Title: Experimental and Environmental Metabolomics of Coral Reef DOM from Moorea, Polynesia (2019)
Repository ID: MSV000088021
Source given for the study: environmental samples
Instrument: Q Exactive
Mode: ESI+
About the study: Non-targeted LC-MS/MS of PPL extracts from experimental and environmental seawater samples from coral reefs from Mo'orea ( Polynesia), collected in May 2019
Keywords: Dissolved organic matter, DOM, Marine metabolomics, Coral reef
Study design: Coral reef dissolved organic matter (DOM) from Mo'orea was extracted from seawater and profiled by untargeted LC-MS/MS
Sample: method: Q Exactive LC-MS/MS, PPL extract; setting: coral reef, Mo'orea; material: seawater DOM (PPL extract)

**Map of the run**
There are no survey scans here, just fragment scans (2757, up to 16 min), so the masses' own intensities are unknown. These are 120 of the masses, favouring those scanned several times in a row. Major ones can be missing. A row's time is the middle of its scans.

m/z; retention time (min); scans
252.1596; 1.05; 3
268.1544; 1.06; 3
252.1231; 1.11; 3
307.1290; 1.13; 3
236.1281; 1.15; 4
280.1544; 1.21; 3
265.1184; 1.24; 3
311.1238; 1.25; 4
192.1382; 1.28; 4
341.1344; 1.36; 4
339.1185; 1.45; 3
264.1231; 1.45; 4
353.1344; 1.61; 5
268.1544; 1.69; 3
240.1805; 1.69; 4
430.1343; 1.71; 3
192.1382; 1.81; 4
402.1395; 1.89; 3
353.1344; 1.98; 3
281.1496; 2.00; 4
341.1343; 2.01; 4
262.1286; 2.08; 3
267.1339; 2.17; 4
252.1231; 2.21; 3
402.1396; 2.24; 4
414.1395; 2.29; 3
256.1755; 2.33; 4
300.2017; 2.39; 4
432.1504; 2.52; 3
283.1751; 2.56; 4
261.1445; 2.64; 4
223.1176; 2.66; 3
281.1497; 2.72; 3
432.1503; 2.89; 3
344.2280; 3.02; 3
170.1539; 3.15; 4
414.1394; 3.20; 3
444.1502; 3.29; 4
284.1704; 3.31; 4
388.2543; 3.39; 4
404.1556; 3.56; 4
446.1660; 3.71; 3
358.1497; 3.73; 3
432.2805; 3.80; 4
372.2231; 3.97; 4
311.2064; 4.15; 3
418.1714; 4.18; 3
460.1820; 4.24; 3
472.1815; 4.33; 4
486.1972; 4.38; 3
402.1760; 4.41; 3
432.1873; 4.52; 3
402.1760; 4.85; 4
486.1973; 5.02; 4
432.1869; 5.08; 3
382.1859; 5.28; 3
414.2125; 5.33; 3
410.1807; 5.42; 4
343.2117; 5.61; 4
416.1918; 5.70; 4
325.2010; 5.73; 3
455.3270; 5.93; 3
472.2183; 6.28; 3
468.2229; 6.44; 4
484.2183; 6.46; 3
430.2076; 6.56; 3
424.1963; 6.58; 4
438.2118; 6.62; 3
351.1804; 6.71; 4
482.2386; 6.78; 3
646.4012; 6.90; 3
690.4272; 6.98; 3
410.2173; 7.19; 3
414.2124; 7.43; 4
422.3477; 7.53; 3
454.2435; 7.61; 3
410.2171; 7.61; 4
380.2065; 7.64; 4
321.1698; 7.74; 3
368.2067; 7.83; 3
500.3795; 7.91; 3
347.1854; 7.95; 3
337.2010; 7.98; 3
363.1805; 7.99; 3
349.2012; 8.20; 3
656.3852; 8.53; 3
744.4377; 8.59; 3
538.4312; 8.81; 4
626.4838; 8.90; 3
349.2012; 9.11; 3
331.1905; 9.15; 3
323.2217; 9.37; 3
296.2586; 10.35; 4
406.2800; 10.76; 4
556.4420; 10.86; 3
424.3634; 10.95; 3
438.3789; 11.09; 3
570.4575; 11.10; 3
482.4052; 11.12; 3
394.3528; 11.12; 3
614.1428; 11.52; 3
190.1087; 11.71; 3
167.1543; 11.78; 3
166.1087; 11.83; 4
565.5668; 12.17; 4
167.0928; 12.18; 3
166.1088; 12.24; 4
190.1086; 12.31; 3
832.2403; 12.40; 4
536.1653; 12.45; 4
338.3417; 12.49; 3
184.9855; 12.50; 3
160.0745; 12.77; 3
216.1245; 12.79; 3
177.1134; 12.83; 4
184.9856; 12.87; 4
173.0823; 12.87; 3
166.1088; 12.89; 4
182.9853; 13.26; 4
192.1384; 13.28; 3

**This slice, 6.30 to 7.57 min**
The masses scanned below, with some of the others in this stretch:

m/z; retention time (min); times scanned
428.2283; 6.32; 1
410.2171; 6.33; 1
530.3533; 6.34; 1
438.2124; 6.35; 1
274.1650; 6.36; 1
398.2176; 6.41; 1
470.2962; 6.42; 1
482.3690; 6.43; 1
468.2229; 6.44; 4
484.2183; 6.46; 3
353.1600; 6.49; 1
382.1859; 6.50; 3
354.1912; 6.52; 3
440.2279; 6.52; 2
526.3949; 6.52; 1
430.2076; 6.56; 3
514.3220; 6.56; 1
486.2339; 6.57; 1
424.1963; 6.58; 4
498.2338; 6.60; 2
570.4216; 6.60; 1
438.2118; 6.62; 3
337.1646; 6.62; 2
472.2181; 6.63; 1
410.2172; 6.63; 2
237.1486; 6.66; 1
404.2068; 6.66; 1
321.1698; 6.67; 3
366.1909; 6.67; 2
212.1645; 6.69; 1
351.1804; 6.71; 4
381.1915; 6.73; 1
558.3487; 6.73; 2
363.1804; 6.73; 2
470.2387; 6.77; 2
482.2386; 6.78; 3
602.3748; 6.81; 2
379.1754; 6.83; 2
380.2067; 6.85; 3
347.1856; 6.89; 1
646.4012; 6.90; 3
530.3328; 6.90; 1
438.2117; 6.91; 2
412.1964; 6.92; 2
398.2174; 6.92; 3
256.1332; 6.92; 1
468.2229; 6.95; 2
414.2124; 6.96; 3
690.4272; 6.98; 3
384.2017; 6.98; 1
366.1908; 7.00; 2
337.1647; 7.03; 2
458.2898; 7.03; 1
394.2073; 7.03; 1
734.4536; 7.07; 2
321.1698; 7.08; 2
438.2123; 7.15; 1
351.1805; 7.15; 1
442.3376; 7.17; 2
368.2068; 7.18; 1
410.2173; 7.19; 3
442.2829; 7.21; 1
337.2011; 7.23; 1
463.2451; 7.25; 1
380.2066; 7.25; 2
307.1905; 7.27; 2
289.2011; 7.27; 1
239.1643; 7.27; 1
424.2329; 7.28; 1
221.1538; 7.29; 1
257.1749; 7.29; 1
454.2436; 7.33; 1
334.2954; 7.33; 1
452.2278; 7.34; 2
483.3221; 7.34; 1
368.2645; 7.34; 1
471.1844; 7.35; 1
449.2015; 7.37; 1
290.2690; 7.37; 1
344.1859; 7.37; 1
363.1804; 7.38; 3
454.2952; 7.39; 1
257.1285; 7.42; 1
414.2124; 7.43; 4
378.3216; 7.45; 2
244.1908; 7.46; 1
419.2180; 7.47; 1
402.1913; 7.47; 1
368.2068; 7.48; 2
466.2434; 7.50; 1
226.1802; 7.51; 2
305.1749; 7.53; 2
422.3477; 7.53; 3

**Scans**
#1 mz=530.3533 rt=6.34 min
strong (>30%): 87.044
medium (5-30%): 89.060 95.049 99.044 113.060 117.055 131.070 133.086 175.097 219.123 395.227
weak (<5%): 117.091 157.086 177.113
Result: Assigned ions: 131.070 C6H11O3+, 89.060 C4H9O2+, 87.044 C4H7O2+. Ion C24H52NO11+, likely [M+NH4]+ of C24H48O11; structure open.

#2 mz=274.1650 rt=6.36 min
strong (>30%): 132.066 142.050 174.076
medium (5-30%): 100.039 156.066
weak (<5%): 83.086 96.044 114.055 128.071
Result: Tentative composition C13H24NO5+. Likely class: Carboxylic acids and derivatives.

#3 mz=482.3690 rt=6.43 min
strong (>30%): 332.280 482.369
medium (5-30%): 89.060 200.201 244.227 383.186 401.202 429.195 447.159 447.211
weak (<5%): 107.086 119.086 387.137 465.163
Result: Tentative composition C24H52NO8+. The call may need more than this one scan.

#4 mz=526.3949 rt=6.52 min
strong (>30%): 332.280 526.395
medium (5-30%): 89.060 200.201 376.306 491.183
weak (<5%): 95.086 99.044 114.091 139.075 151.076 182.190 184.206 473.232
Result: Ion C26H56NO9+, likely [M+H]+ of C26H55NO9; structure open.
Possible structures for C26H55NO9 [M+H]+ (probability): 0.10 CCCCCCCCN(CCOCCOCCOCCO)CCOCCOCCOCCOCCO (in silico); 0.90 none of these

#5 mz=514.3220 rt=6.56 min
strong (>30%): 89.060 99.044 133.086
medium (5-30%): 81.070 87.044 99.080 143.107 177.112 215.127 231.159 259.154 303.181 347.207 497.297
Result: Ion C23H48NO11+, likely [M+NH4]+ of C23H44O11; structure open.

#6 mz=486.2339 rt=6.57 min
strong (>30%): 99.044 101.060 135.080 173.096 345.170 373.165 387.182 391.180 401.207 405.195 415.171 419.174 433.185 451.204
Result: Ion C23H36NO10+, likely [M+NH4]+ of C23H32O10; structure open.

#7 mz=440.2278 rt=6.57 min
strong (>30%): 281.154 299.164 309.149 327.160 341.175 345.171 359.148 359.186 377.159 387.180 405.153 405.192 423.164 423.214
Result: Assigned ions: 405.192 C22H29O7+, 387.180 C22H27O6+, 377.159 C20H25O7+, 359.186 C21H27O5+. Ion C22H34NO8+, likely [M+NH4]+ of C22H30O8; structure open.

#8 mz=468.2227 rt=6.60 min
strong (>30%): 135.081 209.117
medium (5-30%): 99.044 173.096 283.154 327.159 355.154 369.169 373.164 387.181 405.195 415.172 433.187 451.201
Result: Ion C23H34NO9+, likely [M+NH4]+ of C23H30O9; structure open.

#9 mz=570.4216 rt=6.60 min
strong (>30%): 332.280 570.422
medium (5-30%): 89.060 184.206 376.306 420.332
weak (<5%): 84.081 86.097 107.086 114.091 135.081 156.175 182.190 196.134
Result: Small ions: 156.175 C10H22N+, 114.091 C6H12NO+, 89.060 C4H9O2+, 86.097 C5H12N+, 84.081 C5H10N+. Possible markers: 89.060 (polyethylene glycol unit). Tentative formulas, best first: C28H60NO10+ 0.55.

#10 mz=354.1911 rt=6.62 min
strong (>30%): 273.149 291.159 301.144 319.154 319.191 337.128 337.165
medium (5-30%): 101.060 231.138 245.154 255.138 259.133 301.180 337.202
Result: Ion C18H28NO6+, likely [M+NH4]+ of C18H24O6; structure open.

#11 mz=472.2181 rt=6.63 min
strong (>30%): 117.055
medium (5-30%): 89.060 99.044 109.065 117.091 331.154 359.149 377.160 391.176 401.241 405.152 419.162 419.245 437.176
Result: Fragments: 117.055 C5H9O3+, 99.044 C5H7O2+, 89.060 C4H9O2+. Ion C22H34NO10+, likely [M+NH4]+ of C22H30O10; structure open.

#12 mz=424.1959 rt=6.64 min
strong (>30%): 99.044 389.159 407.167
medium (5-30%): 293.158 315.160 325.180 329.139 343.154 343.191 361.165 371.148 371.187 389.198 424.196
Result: Ion C21H30NO8+, likely [M+NH4]+ of C21H26O8; structure open.

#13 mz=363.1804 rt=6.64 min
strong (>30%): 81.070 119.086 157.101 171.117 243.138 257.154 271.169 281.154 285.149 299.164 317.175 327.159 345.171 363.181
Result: Fragment formulas: 345.171 C20H25O5+, 299.164 C19H23O3+, 81.070 C6H9+. Ion formula C20H27O6+; adduct and structure open.

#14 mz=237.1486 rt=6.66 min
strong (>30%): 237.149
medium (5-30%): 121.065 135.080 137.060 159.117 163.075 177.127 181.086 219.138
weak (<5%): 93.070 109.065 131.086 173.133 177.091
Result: Ion C14H21O3+, likely [M+H]+ of C14H20O3; structure open.

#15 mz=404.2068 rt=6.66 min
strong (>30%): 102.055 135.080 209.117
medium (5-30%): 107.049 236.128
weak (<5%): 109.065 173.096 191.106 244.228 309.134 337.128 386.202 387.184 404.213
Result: Assigned product ions: 209.117 C12H17O3+, 135.080 C9H11O+, 102.055 C4H8NO2+. Ion C22H30NO6+, likely [M+H]+ of C22H29NO6; structure open.

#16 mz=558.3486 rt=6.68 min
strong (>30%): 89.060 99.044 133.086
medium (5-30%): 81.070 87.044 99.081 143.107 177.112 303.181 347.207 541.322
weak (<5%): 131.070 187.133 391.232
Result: Assigned product ions: 177.112 C8H17O4+, 133.086 C6H13O3+, 99.081 C6H11O+, 99.044 C5H7O2+, 89.060 C4H9O2+, 87.044 C4H7O2+. Ion C25H52NO12+, likely [M+NH4]+ of C25H48O12; structure open.

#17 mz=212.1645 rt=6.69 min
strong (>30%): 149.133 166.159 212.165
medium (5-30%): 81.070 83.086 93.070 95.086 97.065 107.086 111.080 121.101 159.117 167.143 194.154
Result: Ion formula C12H22NO2+; adduct and structure open.

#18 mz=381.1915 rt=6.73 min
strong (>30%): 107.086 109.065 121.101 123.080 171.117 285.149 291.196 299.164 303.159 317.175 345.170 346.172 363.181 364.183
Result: Ion C20H29O7+, likely [M+H]+ of C20H28O7; structure open.

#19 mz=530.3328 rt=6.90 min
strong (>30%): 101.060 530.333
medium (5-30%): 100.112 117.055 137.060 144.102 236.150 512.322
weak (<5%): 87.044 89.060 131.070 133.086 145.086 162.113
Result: Ion C27H48NO9+, likely [M+H]+ of C27H47NO9; structure open.

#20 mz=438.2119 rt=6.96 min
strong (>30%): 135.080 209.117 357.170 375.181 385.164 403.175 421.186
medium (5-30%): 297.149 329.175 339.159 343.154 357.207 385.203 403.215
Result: Ion C22H32NO8+, likely [M+NH4]+ of C22H28O8; structure open.

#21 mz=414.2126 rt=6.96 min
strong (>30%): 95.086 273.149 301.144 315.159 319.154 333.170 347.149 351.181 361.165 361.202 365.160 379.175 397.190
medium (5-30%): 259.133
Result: Ion C20H32NO8+, likely [M+NH4]+ of C20H28O8; structure open.

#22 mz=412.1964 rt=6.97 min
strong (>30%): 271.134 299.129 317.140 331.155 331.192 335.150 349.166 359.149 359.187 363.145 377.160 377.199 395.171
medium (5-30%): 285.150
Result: Ion C20H30NO8+, likely [M+NH4]+ of C20H26O8; structure open.

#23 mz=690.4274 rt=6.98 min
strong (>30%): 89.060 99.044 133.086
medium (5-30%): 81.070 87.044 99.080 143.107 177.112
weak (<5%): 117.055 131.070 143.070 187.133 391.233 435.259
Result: Ion C31H64NO15+, likely [M+NH4]+ of C31H60O15; structure open.
Possible structures for C31H60O15 [M+NH4]+ (probability): 0.19 C#CCOCCOCCOCCOCCOCCOCCOCCOCCOCCOCCOCCOCCOCCOCCO; 0.06 C=CC(=O)OCCOCCOCCOCCOCCOCCOCCOCCOCCOCCOCCOCCOCCOCC; 0.75 none of these

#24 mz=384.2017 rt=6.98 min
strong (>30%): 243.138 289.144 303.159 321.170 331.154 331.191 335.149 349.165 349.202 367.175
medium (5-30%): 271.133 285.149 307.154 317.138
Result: Ion C19H30NO7+, likely [M+NH4]+ of C19H26O7; structure open.

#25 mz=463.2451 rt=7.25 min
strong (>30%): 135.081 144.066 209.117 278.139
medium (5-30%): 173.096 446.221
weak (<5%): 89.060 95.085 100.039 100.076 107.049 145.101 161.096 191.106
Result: Assigned ions: 278.139 C15H20NO4+, 209.117 C12H17O3+, 144.066 C6H10NO3+, 135.081 C9H11O+. Ion C24H35N2O7+, likely [M+NH4]+ of C24H31NO7; structure open.

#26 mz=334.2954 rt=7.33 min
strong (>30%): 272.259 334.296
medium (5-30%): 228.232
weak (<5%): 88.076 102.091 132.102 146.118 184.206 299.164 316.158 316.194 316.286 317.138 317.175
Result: Ion formula C18H40NO4+; adduct and structure open.

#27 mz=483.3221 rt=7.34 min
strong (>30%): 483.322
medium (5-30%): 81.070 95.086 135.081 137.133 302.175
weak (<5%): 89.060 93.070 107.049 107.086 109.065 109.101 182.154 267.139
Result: Tentative formulas, best first: C29H43N2O4+ 0.74. If right, neutral C29H42N2O4, [M+H]+. Under C29H43N2O4+: peaks explained: 302.175 C18H24NO3+, 267.139 C18H19O2+, 137.133 C10H17+, 135.081 C9H11O+, 95.086 C7H11+, 81.070 C6H9+.

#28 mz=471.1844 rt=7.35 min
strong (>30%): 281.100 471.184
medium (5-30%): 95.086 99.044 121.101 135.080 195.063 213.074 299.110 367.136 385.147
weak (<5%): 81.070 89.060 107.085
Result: [M+Na]+ of C20H32O11, probably CC(O)CC(=O)OC(C)CC(=O)OC(C)CC(=O)OC(C)CC(=O)OC(C)CC(=O)O.
Possible structures for C20H32O11 [M+Na]+ (probability): 0.71 CC(O)CC(=O)OC(C)CC(=O)OC(C)CC(=O)OC(C)CC(=O)OC(C)CC(=O)O; 0.29 none of these

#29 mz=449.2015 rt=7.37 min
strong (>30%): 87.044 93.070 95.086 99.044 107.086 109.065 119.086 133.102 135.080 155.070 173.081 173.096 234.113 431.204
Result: Appears at about the same time as scan 28, and together they fit one molecule, C20H32O11, as [M+Na]+ there and [M+H]+ here. The ion is then C20H33O11+.

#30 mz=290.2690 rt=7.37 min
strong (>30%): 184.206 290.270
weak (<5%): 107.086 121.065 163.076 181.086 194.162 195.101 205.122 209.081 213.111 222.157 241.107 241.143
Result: Ion C16H36NO3+, likely [M+H]+ of C16H35NO3; structure open.
Possible structures for C16H35NO3 [M+H]+ (probability): 0.39 2-[2-[2-(decylamino)ethoxy]ethoxy]ethanol, CCCCCCCCCCNCCOCCOCCO; 0.61 none of these

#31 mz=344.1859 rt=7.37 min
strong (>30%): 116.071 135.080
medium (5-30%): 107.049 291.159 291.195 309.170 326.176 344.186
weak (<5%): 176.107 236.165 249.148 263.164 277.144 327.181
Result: Ion formula C20H26NO4+; adduct and structure open.

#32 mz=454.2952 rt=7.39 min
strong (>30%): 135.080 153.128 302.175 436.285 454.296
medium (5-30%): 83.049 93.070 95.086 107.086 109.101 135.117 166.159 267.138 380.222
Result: Ion formula C28H40NO4+; adduct and structure open.

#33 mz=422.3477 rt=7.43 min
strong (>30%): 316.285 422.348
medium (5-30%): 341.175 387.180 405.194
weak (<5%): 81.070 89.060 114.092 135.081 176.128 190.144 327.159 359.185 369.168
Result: Tentative composition C22H48NO6+. A better scan would help confirm this.

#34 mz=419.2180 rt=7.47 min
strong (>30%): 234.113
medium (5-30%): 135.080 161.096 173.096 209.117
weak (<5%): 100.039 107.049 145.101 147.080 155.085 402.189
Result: Ion formula C22H31N2O6+; adduct and structure open.

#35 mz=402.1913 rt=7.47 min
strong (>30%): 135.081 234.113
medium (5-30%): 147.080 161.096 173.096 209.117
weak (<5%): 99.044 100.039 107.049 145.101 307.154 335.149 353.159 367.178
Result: Ion formula C22H28NO6+; adduct and structure open.

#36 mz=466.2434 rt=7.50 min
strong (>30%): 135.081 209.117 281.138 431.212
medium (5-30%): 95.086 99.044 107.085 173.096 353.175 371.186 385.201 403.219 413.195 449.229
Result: Ion C24H36NO8+, likely [M+NH4]+ of C24H32O8; structure open.

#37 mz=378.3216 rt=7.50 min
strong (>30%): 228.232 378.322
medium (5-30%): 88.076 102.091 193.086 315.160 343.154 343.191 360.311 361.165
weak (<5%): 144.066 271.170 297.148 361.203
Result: Neutral losses: H2O to 360.311. Peaks explained: 360.311 C20H42NO4+, 228.232 C14H30NO+, 102.091 C5H12NO+, 88.076 C4H10NO+. [M+H]+ of C20H43NO5; a weak lead is CCCCCCCCCCN(CCO)CCOCCOCCOCCO or something close to it.

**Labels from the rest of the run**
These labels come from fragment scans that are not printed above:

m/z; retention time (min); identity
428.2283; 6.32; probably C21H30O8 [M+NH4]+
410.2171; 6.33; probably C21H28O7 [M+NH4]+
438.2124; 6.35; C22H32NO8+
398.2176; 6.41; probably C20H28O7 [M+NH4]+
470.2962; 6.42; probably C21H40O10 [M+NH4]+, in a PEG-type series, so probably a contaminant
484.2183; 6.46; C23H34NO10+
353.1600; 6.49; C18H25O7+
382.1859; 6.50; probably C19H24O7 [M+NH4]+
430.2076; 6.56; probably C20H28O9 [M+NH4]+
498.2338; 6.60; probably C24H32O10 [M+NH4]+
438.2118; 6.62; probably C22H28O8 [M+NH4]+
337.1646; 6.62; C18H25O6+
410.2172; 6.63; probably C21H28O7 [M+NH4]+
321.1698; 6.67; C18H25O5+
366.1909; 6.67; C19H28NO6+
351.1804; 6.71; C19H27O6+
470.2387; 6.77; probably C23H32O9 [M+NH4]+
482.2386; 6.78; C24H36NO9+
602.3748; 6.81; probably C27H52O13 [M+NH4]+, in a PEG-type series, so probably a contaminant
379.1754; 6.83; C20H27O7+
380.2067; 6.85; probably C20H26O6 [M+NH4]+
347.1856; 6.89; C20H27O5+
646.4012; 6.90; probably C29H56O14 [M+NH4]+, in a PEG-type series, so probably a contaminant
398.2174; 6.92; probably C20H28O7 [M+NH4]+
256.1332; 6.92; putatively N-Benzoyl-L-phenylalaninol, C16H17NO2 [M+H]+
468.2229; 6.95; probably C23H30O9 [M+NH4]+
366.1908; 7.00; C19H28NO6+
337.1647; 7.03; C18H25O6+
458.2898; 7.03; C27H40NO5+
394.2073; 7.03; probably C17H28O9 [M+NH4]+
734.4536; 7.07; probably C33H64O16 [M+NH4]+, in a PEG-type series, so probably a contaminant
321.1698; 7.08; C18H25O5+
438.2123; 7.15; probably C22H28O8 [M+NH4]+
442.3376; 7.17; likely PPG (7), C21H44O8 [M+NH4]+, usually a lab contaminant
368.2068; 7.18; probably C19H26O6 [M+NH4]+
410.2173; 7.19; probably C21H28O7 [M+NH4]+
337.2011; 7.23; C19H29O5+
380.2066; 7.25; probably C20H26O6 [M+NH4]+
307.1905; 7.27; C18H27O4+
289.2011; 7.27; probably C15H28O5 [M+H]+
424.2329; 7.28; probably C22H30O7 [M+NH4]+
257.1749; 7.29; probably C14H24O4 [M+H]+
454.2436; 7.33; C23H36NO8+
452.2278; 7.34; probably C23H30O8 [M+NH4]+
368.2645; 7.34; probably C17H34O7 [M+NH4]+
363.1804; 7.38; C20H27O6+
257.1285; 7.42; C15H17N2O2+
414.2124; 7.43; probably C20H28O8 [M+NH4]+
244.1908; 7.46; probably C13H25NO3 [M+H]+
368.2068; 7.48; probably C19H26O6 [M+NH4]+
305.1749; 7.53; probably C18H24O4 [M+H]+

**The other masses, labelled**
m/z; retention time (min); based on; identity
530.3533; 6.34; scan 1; probably C24H48O11 [M+NH4]+, in a PEG-type series, so probably a contaminant
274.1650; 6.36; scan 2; tentatively C13H24NO5+
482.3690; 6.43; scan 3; tentatively C24H52NO8+
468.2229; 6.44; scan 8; probably C23H30O9 [M+NH4]+
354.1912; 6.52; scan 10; probably C18H24O6 [M+NH4]+
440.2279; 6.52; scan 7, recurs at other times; probably C22H30O8 [M+NH4]+ (perhaps background, or a peak's tail)
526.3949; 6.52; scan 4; probably C26H55NO9 [M+H]+
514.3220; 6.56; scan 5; probably C23H44O11 [M+NH4]+, in a PEG-type series, so probably a contaminant
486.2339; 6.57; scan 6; probably C23H32O10 [M+NH4]+
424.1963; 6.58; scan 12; probably C21H26O8 [M+NH4]+
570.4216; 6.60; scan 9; unlabelled
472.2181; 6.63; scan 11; probably C22H30O10 [M+NH4]+
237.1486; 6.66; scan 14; probably C14H20O3 [M+H]+
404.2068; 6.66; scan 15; probably C22H29NO6 [M+H]+
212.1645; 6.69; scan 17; C12H22NO2+
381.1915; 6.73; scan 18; probably C20H28O7 [M+H]+
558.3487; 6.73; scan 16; probably C25H48O12 [M+NH4]+, in a PEG-type series, so probably a contaminant
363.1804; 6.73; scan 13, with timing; probably [M+H-H2O]+ of the molecule that gives 381.1915 (C20H28O7)
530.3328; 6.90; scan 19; probably C27H47NO9 [M+H]+
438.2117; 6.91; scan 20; probably C22H28O8 [M+NH4]+
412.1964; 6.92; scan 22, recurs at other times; probably C20H26O8 [M+NH4]+ (perhaps background, or a peak's tail)
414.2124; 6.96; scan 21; probably C20H28O8 [M+NH4]+
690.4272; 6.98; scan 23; probably C31H60O15 [M+NH4]+, in a PEG-type series, so probably a contaminant
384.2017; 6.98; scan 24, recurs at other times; probably C19H26O7 [M+NH4]+ (perhaps background, or a peak's tail)
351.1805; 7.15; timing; probably [M+H]+ of the molecule that gives 368.2068 (C19H26O6)
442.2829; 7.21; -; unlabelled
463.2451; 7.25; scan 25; probably C24H31NO7 [M+NH4]+
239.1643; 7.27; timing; probably [M+H-H2O]+ of the molecule that gives 257.1749 (C14H24O4)
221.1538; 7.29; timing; probably [M+H-2H2O]+ of the molecule that gives 257.1749 (C14H24O4)
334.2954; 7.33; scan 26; C18H40NO4+, in a PEG-type series, so probably a contaminant
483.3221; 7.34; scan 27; unlabelled
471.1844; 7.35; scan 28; likely CC(O)CC(=O)OC(C)CC(=O)OC(C)CC(=O)OC(C)CC(=O)OC(C)CC(=O)O, C20H32O11 [M+Na]+
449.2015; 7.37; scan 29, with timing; probably [M+H]+ of the molecule that gives 471.1844 (C20H32O11)
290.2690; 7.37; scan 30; probably C16H35NO3 [M+H]+, in a PEG-type series, so probably a contaminant
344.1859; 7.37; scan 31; C20H26NO4+
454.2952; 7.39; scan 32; C28H40NO4+
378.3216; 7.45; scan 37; tentatively CCCCCCCCCCN(CCO)CCOCCOCCOCCO or an isomer, C20H43NO5 [M+H]+, usually a lab contaminant
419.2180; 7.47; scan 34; C22H31N2O6+
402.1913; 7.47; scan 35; C22H28NO6+
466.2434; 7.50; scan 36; probably C24H32O8 [M+NH4]+
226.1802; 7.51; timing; probably [M+H-H2O]+ of the molecule that gives 244.1908 (C13H25NO3)
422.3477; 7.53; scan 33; tentatively C22H48NO6+, in a PEG-type series, so probably a contaminant

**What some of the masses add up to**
- At 6.73 min, 2 masses probably come from one molecule, C20H28O7: 381.1915 [M+H]+ and 363.1804 [M+H-H2O]+.
- At 7.18 min, 2 masses probably come from one molecule, C19H26O6: 368.2068 [M+NH4]+ and 351.1805 [M+H]+.
- At 7.29 min, 3 masses probably come from one molecule, C14H24O4: 257.1749 [M+H]+, 239.1643 [M+H-H2O]+ and 221.1538 [M+H-2H2O]+.
- At 7.35 min, 2 masses probably come from one molecule, likely CC(O)CC(=O)OC(C)CC(=O)OC(C)CC(=O)OC(C)CC(=O)OC(C)CC(=O)O (C20H32O11): 471.1844 [M+Na]+ and 449.2015 [M+H]+.
- At 7.46 min, 2 masses probably come from one molecule, C13H25NO3: 244.1908 [M+H]+ and 226.1802 [M+H-H2O]+.